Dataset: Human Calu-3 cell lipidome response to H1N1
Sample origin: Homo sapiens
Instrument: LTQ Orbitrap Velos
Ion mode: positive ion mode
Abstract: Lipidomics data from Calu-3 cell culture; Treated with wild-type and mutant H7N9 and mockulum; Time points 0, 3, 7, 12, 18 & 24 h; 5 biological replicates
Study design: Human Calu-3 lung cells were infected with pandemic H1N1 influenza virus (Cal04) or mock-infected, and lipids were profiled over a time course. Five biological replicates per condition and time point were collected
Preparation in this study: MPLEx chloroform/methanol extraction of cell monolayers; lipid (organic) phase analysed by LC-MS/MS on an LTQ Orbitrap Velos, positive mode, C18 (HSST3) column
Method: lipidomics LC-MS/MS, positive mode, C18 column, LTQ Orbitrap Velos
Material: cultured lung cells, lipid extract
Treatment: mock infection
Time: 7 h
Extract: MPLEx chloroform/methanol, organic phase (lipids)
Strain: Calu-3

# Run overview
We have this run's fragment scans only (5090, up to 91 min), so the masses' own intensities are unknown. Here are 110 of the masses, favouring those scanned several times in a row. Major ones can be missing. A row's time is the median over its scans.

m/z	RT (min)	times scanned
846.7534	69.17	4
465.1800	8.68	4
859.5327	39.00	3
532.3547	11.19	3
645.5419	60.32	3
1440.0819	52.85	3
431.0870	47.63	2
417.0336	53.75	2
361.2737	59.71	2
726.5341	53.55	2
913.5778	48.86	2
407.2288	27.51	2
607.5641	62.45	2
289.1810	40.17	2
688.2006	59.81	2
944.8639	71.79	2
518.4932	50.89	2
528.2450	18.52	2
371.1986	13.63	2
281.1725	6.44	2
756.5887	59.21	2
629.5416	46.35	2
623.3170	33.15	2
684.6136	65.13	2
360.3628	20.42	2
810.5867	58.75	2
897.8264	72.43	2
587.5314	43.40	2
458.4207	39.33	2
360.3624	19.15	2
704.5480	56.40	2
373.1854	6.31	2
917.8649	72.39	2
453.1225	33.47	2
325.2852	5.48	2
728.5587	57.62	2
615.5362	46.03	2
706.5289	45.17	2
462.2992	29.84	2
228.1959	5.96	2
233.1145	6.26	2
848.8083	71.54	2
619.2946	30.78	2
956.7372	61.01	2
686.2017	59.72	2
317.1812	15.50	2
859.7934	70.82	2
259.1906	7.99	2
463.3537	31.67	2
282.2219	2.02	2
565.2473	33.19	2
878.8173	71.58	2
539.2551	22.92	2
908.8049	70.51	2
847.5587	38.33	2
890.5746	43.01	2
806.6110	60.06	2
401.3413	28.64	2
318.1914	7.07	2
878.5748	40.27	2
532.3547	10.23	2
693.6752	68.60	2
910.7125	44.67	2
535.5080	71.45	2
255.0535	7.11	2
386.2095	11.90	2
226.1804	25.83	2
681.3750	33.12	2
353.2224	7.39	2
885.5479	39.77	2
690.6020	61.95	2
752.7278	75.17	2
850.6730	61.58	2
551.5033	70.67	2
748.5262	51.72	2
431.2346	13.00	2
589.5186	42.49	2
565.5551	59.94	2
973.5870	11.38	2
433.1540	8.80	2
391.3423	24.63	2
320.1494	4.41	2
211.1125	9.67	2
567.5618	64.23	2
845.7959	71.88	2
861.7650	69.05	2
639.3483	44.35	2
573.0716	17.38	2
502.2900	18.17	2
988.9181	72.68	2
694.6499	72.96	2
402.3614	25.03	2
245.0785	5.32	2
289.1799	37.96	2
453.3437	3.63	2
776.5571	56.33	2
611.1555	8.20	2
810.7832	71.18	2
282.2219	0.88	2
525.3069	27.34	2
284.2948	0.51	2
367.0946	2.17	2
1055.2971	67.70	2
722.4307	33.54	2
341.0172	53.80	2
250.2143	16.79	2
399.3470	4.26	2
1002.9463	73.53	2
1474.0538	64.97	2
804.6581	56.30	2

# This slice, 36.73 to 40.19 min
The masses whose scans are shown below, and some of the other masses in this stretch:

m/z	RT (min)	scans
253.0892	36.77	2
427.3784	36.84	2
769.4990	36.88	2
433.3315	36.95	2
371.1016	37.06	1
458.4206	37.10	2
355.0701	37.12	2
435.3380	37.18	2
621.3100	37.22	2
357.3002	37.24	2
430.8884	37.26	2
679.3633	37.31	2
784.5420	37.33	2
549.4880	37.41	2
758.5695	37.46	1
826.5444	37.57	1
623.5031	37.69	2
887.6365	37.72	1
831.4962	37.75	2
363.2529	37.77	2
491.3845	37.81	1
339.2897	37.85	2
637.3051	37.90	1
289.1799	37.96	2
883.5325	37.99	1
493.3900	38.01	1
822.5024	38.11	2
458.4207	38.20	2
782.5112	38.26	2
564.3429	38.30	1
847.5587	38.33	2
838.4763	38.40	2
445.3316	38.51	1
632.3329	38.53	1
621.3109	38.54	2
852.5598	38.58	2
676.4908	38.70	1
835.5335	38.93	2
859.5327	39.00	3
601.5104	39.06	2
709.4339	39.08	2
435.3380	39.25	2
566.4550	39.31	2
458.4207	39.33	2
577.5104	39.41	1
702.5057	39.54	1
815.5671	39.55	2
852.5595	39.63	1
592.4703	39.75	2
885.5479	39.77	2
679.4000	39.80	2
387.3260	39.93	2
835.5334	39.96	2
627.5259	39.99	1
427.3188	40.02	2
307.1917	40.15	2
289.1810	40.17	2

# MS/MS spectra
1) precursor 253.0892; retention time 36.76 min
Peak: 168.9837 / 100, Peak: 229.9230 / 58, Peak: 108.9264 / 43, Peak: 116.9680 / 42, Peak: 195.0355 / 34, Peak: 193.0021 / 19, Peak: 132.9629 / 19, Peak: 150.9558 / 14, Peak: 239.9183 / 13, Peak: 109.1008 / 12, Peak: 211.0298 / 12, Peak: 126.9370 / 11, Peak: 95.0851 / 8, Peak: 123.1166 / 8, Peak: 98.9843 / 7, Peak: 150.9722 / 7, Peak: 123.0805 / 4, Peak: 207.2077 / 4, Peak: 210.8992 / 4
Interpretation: Small ions: 123.1166 C9H15+, 109.1008 C8H13+, 95.0851 C7H11+.

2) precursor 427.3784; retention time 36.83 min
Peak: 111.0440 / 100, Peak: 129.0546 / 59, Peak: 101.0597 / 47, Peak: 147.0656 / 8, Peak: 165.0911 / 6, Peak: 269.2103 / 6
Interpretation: Ion C26H51O4+, likely [M+H]+ of C26H50O4; structure open. Estimated probability 0.99. Class: Fatty Acyls.
Candidates for C26H50O4 [M+H]+, with the chance of each: 0.21 bis(8-methylnonyl) hexanedioate, CC(C)CCCCCCCOC(=O)CCCCC(=O)OCCCCCCCC(C)C | 0.08 didecyl hexanedioate, CCCCCCCCCCOC(=O)CCCCC(=O)OCCCCCCCCCC | 0.03 bis(5-methyl-2-propan-2-ylhexyl) hexanedioate, CC(C)CCC(COC(=O)CCCCC(=O)OCC(CCC(C)C)C(C)C)C(C)C | 0.68 not listed
Peaks: m/z 269.2103 C16H29O3+ | m/z 165.0911 C10H13O2+ | m/z 147.0656 C6H11O4+ | m/z 129.0546 C6H9O3+ | m/z 111.0440 C6H7O2+ | m/z 101.0597 C5H9O2+

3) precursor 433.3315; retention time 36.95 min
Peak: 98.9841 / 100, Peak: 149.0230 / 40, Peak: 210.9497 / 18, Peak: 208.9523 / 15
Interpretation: Ion formula probably C27H45O4+. Another ion of the same compound would help confirm this. Some main peaks are unassigned, so the spectrum may be mixed.

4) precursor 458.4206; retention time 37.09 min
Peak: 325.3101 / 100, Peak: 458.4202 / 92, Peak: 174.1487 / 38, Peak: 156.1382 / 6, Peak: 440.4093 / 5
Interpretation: Ion C27H56NO4+, likely [M+H]+ of C27H55NO4; structure open. Estimated probability 0.94. Class: Fatty Acyls.
Candidates for C27H55NO4 [M+H]+, with the chance of each: 0.10 CCCCCCCCCCCCCCCCCC(=O)OC(C)CN(CC(C)O)CC(C)O (in silico) | 0.90 not listed
Peaks: m/z 458.4202 C27H56NO4+ (precursor) | m/z 440.4093 C27H54NO3+ | m/z 325.3101 C21H41O2+ | m/z 174.1487 C9H20NO2+ | m/z 156.1382 C9H18NO+

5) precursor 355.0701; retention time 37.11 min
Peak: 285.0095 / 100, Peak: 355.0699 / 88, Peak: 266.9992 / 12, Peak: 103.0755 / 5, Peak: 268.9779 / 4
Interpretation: Reads as siloxane background ion. Estimated probability 0.95.

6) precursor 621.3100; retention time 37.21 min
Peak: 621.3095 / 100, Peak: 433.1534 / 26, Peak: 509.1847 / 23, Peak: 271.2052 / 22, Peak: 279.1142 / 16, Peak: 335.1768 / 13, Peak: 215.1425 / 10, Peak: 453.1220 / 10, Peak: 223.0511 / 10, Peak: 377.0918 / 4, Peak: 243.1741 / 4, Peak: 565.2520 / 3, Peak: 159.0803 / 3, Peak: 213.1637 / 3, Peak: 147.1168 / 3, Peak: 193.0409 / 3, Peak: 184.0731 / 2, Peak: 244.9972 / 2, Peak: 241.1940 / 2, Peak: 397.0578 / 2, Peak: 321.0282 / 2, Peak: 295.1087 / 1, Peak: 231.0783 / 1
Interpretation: Ion C33H51O7P2+, likely [M+H]+ of C33H50O7P2; structure open. Estimated probability 0.96.
Peaks: m/z 621.3095 C33H51O7P2+ (precursor) | m/z 509.1847 C25H35O7P2+ | m/z 453.1220 C21H27O7P2+ | m/z 433.1534 C19H31O7P2+ | m/z 397.0578 C17H19O7P2+ | m/z 377.0918 C15H23O7P2+ | m/z 335.1768 C19H28O3P+ | m/z 321.0282 C11H15O7P2+ | m/z 295.1087 C15H20O4P+ | m/z 279.1142 C15H20O3P+ | m/z 271.2052 C19H27O+ | m/z 244.9972 C5H11O7P2+ | m/z 243.1741 C17H23O+ | m/z 241.1940 C18H25+ | m/z 231.0783 C10H16O4P+ | m/z 223.0511 C11H12O3P+ | m/z 215.1425 C15H19O+ | m/z 213.1637 C16H21+ | m/z 159.0803 C11H11O+ | m/z 147.1168 C11H15+

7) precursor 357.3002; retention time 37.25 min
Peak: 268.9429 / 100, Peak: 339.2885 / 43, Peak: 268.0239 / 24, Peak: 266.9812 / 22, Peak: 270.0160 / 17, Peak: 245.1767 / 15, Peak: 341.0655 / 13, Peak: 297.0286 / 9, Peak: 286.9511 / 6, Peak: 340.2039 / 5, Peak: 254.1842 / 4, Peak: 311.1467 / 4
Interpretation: Ion formula probably C21H41O4+.

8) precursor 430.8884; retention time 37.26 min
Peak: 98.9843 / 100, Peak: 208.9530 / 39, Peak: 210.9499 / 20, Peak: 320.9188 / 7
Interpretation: Reads as inorganic or metal-containing ion. Estimated probability 0.80.

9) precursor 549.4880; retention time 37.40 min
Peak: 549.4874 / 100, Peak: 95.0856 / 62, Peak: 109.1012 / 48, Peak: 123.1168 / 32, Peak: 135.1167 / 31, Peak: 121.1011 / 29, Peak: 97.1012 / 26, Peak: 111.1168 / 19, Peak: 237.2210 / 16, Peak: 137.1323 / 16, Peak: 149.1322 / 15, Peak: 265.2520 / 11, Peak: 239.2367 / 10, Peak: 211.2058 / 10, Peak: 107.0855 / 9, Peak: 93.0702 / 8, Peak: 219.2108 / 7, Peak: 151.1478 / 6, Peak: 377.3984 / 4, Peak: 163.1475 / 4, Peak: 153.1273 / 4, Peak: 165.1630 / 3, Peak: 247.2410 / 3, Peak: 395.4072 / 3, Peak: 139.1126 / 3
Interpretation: Ion C35H65O4+, likely [M+H-H2O]+ of C35H66O5; structure open. Estimated probability 0.92. Class: Glycerolipids.
Peaks: m/z 549.4874 C35H65O4+ (precursor) | m/z 265.2520 C18H33O+ | m/z 247.2410 C18H31+ | m/z 239.2367 C16H31O+ | m/z 237.2210 C16H29O+ | m/z 219.2108 C16H27+ | m/z 211.2058 C14H27O+ | m/z 165.1630 C12H21+ | m/z 163.1475 C12H19+ | m/z 153.1273 C10H17O+ | m/z 151.1478 C11H19+ | m/z 149.1322 C11H17+ | m/z 139.1126 C9H15O+ | m/z 137.1323 C10H17+ | m/z 135.1167 C10H15+ | m/z 123.1168 C9H15+ | m/z 121.1011 C9H13+ | m/z 111.1168 C8H15+ | m/z 109.1012 C8H13+ | m/z 107.0855 C8H11+ | m/z 97.1012 C7H13+ | m/z 95.0856 C7H11+ | m/z 93.0702 C7H9+

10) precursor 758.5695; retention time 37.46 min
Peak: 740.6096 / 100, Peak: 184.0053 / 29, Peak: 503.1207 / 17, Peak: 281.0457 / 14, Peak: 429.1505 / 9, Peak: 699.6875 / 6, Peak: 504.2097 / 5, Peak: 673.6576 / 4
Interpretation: Ion formula probably C42H81NO8P+. Some main peaks are unassigned, so the spectrum may be mixed.

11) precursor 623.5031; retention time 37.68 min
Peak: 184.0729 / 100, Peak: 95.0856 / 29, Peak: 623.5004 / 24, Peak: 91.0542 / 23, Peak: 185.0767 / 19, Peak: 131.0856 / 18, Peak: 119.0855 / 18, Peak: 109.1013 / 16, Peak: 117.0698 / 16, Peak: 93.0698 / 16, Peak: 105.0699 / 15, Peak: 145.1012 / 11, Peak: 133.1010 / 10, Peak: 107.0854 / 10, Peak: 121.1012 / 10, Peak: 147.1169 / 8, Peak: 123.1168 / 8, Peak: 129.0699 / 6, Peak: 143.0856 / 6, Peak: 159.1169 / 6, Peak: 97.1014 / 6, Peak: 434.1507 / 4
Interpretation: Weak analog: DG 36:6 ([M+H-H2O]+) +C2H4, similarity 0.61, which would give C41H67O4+. Candidate ion formulas, none certain: C41H67O4+, score 0.78. If C41H67O4+: fragments: 159.1169 C12H15+, 147.1169 C11H15+, 145.1012 C11H13+, 143.0856 C11H11+, 133.1010 C10H13+, 131.0856 C10H11+, 129.0699 C10H9+, 123.1168 C9H15+, 121.1012 C9H13+, 119.0855 C9H11+, 117.0698 C9H9+, 109.1013 C8H13+, 107.0854 C8H11+, 105.0699 C8H9+, 97.1014 C7H13+, 95.0856 C7H11+, 93.0698 C7H9+, 91.0542 C7H7+.

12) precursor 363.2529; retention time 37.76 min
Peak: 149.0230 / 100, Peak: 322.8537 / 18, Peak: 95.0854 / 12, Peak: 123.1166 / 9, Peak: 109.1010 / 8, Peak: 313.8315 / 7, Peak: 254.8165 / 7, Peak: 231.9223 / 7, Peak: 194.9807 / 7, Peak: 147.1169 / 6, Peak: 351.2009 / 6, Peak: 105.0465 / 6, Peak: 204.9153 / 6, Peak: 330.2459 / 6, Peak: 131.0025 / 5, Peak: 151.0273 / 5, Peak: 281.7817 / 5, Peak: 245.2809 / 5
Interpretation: Ion C22H35O4+, likely [M+H]+ of C22H34O4; structure open. This scan alone may not settle the call. Estimated probability 0.87.
Peaks: m/z 149.0230 C8H5O3+ | m/z 147.1169 C11H15+ | m/z 123.1166 C9H15+ | m/z 109.1010 C8H13+ | m/z 95.0854 C7H11+

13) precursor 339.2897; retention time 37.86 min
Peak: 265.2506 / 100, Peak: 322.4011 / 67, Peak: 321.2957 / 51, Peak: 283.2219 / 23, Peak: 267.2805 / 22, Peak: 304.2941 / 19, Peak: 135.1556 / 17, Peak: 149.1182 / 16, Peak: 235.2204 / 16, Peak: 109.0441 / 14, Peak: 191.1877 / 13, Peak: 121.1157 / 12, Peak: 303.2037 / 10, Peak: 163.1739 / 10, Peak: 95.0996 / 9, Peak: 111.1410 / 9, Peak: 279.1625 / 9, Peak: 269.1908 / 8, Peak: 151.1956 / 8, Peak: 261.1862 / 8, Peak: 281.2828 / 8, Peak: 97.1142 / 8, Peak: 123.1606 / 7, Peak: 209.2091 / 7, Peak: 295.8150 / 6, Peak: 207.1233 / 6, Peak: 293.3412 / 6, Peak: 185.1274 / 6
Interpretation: Ion formula probably C21H39O3+. This scan alone may not settle the call.

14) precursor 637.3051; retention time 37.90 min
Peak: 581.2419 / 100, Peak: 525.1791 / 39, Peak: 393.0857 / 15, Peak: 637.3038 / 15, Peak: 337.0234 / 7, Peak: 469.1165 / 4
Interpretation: Candidate ion formulas, none certain: C29H49O15+, score 0.64; C27H50NaO15+, score 0.10. If right, neutral C29H48O15, [M+H]+. If C29H49O15+: assigned product ions: 581.2419 C25H41O15+, 525.1791 C21H33O15+, 469.1165 C17H25O15+, 393.0857 C11H21O15+. Mass differences fit C4H8 to 581.2419.

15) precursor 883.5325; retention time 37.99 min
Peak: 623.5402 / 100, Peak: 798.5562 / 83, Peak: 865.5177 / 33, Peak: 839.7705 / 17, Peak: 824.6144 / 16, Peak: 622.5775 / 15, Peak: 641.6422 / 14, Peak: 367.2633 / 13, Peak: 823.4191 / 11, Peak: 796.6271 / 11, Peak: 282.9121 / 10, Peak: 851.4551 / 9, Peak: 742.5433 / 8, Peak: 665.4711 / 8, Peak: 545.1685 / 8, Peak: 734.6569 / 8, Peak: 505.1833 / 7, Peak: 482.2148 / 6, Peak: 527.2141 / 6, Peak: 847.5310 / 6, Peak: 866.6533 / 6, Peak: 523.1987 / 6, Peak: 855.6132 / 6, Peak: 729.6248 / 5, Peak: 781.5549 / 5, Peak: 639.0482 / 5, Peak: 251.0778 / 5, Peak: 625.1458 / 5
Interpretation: The ion is C47H80O13P+. This scan alone may not settle the call.

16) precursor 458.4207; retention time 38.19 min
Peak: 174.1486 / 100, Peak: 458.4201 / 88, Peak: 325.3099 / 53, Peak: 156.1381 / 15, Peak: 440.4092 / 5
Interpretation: Ion C27H56NO4+, likely [M+H]+ of C27H55NO4; structure open. Estimated probability 0.94. Class: Fatty Acyls.
Candidates for C27H55NO4 [M+H]+, with the chance of each: 0.10 CCCCCCCCCCCCCCCCCC(=O)OC(C)CN(CC(C)O)CC(C)O (in silico) | 0.90 not listed
Peaks: m/z 458.4201 C27H56NO4+ (precursor) | m/z 440.4092 C27H54NO3+ | m/z 325.3099 C21H41O2+ | m/z 174.1486 C9H20NO2+ | m/z 156.1381 C9H18NO+

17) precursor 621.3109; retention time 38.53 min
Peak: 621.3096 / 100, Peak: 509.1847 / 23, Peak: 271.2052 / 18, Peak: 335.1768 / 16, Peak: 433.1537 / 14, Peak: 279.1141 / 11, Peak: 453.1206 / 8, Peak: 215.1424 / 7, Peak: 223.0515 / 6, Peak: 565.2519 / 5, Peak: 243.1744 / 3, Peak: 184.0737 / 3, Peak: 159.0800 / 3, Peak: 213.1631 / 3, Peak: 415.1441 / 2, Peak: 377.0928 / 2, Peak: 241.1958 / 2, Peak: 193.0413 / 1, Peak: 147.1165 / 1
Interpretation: Ion C33H51O7P2+, likely [M+H]+ of C33H50O7P2; structure open. Estimated probability 0.95. Class: Benzene and substituted derivatives.
Peaks: m/z 621.3096 C33H51O7P2+ (precursor) | m/z 509.1847 C25H35O7P2+ | m/z 453.1206 C21H27O7P2+ | m/z 433.1537 C19H31O7P2+ | m/z 415.1441 C19H29O6P2+ | m/z 377.0928 C15H23O7P2+ | m/z 335.1768 C19H28O3P+ | m/z 279.1141 C15H20O3P+ | m/z 271.2052 C19H27O+ | m/z 243.1744 C17H23O+ | m/z 241.1958 C18H25+ | m/z 223.0515 C11H12O3P+ | m/z 215.1424 C15H19O+ | m/z 213.1631 C16H21+ | m/z 159.0800 C11H11O+ | m/z 147.1165 C11H15+

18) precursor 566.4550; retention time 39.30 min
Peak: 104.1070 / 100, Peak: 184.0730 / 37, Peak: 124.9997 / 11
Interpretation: The ion is C30H65NO6P+. Estimated probability 1.00. Class: Glycerophospholipids.
Peaks: m/z 184.0730 C5H15NO4P+ | m/z 124.9997 C2H6O4P+ | m/z 104.1070 C5H14NO+

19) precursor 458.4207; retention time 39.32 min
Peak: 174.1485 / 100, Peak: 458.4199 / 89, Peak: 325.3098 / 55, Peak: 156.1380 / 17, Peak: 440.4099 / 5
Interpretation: Ion C27H56NO4+, likely [M+H]+ of C27H55NO4; structure open. Estimated probability 0.94.
Candidates for C27H55NO4 [M+H]+, with the chance of each: 0.10 CCCCCCCCCCCCCCCCCC(=O)OC(C)CN(CC(C)O)CC(C)O (in silico) | 0.90 not listed
Peaks: m/z 458.4199 C27H56NO4+ (precursor) | m/z 440.4099 C27H54NO3+ | m/z 325.3098 C21H41O2+ | m/z 174.1485 C9H20NO2+ | m/z 156.1380 C9H18NO+

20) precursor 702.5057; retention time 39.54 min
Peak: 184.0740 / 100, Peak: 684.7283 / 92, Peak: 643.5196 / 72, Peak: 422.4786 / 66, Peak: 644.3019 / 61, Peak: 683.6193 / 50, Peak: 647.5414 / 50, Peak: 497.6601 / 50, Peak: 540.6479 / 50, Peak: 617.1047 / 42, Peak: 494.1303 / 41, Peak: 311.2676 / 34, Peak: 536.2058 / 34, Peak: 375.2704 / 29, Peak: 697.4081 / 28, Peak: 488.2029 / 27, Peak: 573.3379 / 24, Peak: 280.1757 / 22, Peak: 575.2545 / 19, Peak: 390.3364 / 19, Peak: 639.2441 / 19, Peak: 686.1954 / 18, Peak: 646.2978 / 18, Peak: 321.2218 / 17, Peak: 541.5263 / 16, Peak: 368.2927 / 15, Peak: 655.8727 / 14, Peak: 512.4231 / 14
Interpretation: [M+H]+ of PC 30:2, C38H72NO8P (rule-based lipid annotation).
Peaks: m/z 512.4231 C30H59NO3P+ | m/z 390.3364 C25H44NO2+ | m/z 321.2218 C23H29O+ | m/z 184.0740 C5H15NO4P+

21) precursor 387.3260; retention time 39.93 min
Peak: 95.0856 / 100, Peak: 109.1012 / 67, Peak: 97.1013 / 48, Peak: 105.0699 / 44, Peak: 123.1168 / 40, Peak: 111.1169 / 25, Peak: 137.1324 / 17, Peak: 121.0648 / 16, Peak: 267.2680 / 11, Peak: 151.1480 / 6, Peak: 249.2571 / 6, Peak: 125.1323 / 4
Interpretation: The ion is C26H43O2+. Estimated probability 0.99.
Candidates for C26H42O2 [M+H]+, with the chance of each: 0.39 2-phenylethenyl octadecanoate, CCCCCCCCCCCCCCCCCC(=O)OC=Cc1ccccc1 | 0.13 1-Phenyl-1,3-eicosanedione, CCCCCCCCCCCCCCCCCC(=O)CC(=O)c1ccccc1 | 0.07 (4-ethenylphenyl) octadecanoate, C=Cc1ccc(OC(=O)CCCCCCCCCCCCCCCCC)cc1 | 0.41 not listed
Peaks: m/z 267.2680 C18H35O+ | m/z 249.2571 C18H33+ | m/z 151.1480 C11H19+ | m/z 137.1324 C10H17+ | m/z 125.1323 C9H17+ | m/z 123.1168 C9H15+ | m/z 121.0648 C8H9O+ | m/z 111.1169 C8H15+ | m/z 109.1012 C8H13+ | m/z 105.0699 C8H9+ | m/z 97.1013 C7H13+ | m/z 95.0856 C7H11+

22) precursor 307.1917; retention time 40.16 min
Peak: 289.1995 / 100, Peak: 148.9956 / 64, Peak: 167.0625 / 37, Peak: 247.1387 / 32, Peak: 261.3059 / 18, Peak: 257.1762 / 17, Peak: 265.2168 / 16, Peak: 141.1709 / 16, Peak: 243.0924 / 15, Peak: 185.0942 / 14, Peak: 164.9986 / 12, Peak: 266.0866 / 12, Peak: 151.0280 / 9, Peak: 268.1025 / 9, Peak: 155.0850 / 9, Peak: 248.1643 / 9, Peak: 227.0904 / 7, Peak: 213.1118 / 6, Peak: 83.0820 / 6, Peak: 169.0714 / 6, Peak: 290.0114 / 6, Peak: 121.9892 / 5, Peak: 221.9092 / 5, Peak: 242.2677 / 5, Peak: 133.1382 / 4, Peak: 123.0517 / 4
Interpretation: The ion is C18H27O4+. This scan alone may not settle the call. Some main peaks are unassigned, so the spectrum may be mixed.

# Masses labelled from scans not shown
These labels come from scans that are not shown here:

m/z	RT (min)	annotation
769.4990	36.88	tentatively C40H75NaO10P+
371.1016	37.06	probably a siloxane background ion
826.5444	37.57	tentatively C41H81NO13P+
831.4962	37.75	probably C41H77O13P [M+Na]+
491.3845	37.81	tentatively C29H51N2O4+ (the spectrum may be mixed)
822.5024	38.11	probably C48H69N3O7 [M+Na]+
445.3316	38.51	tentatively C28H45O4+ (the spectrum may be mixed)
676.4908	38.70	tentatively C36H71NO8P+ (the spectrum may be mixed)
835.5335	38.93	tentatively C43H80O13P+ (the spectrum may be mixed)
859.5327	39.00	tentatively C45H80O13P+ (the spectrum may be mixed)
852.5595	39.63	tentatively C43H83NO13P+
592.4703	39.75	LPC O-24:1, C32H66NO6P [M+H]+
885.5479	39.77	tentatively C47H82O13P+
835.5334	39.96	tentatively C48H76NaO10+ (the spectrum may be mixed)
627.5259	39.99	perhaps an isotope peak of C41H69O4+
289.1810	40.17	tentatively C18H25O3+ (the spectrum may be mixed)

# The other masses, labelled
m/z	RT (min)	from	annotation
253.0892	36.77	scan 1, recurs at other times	unlabelled (perhaps background, or a peak's tail)
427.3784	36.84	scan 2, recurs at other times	probably C26H50O4 [M+H]+ (perhaps background, or a peak's tail)
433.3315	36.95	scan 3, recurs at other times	tentatively C27H45O4+ (the spectrum may be mixed) (perhaps background, or a peak's tail)
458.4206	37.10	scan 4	probably C27H55NO4 [M+H]+
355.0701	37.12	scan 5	probably a siloxane background ion
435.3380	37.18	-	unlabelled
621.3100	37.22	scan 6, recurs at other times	probably C33H50O7P2 [M+H]+ (perhaps background, or a peak's tail)
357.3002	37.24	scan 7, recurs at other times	tentatively C21H41O4+ (perhaps background, or a peak's tail)
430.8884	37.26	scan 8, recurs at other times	probably an inorganic or metal-containing ion (perhaps background, or a peak's tail)
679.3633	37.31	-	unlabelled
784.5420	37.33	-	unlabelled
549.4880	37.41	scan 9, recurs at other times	probably C35H66O5 [M+H-H2O]+ (perhaps background, or a peak's tail)
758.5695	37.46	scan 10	tentatively C42H81NO8P+ (the spectrum may be mixed)
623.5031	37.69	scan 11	unlabelled
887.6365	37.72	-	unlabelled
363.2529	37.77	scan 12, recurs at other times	probably C22H34O4 [M+H]+ (perhaps background, or a peak's tail)
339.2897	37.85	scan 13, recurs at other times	tentatively C21H39O3+ (perhaps background, or a peak's tail)
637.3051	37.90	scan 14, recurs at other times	unlabelled (perhaps background, or a peak's tail)
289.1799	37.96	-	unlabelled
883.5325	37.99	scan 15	probably C47H80O13P+
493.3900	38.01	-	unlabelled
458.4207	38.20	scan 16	probably C27H55NO4 [M+H]+
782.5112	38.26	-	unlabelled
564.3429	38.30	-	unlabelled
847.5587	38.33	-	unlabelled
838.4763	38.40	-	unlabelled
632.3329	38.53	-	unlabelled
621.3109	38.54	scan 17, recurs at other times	probably C33H50O7P2 [M+H]+ (perhaps background, or a peak's tail)
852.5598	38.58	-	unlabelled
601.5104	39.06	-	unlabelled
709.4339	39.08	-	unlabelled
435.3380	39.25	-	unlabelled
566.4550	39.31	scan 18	C30H65NO6P+
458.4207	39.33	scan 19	probably C27H55NO4 [M+H]+
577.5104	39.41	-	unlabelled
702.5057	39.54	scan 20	PC 30:2, C38H72NO8P [M+H]+
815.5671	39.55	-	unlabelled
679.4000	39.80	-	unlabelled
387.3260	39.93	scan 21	C26H43O2+
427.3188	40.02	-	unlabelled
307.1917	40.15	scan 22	probably C18H27O4+ (the spectrum may be mixed)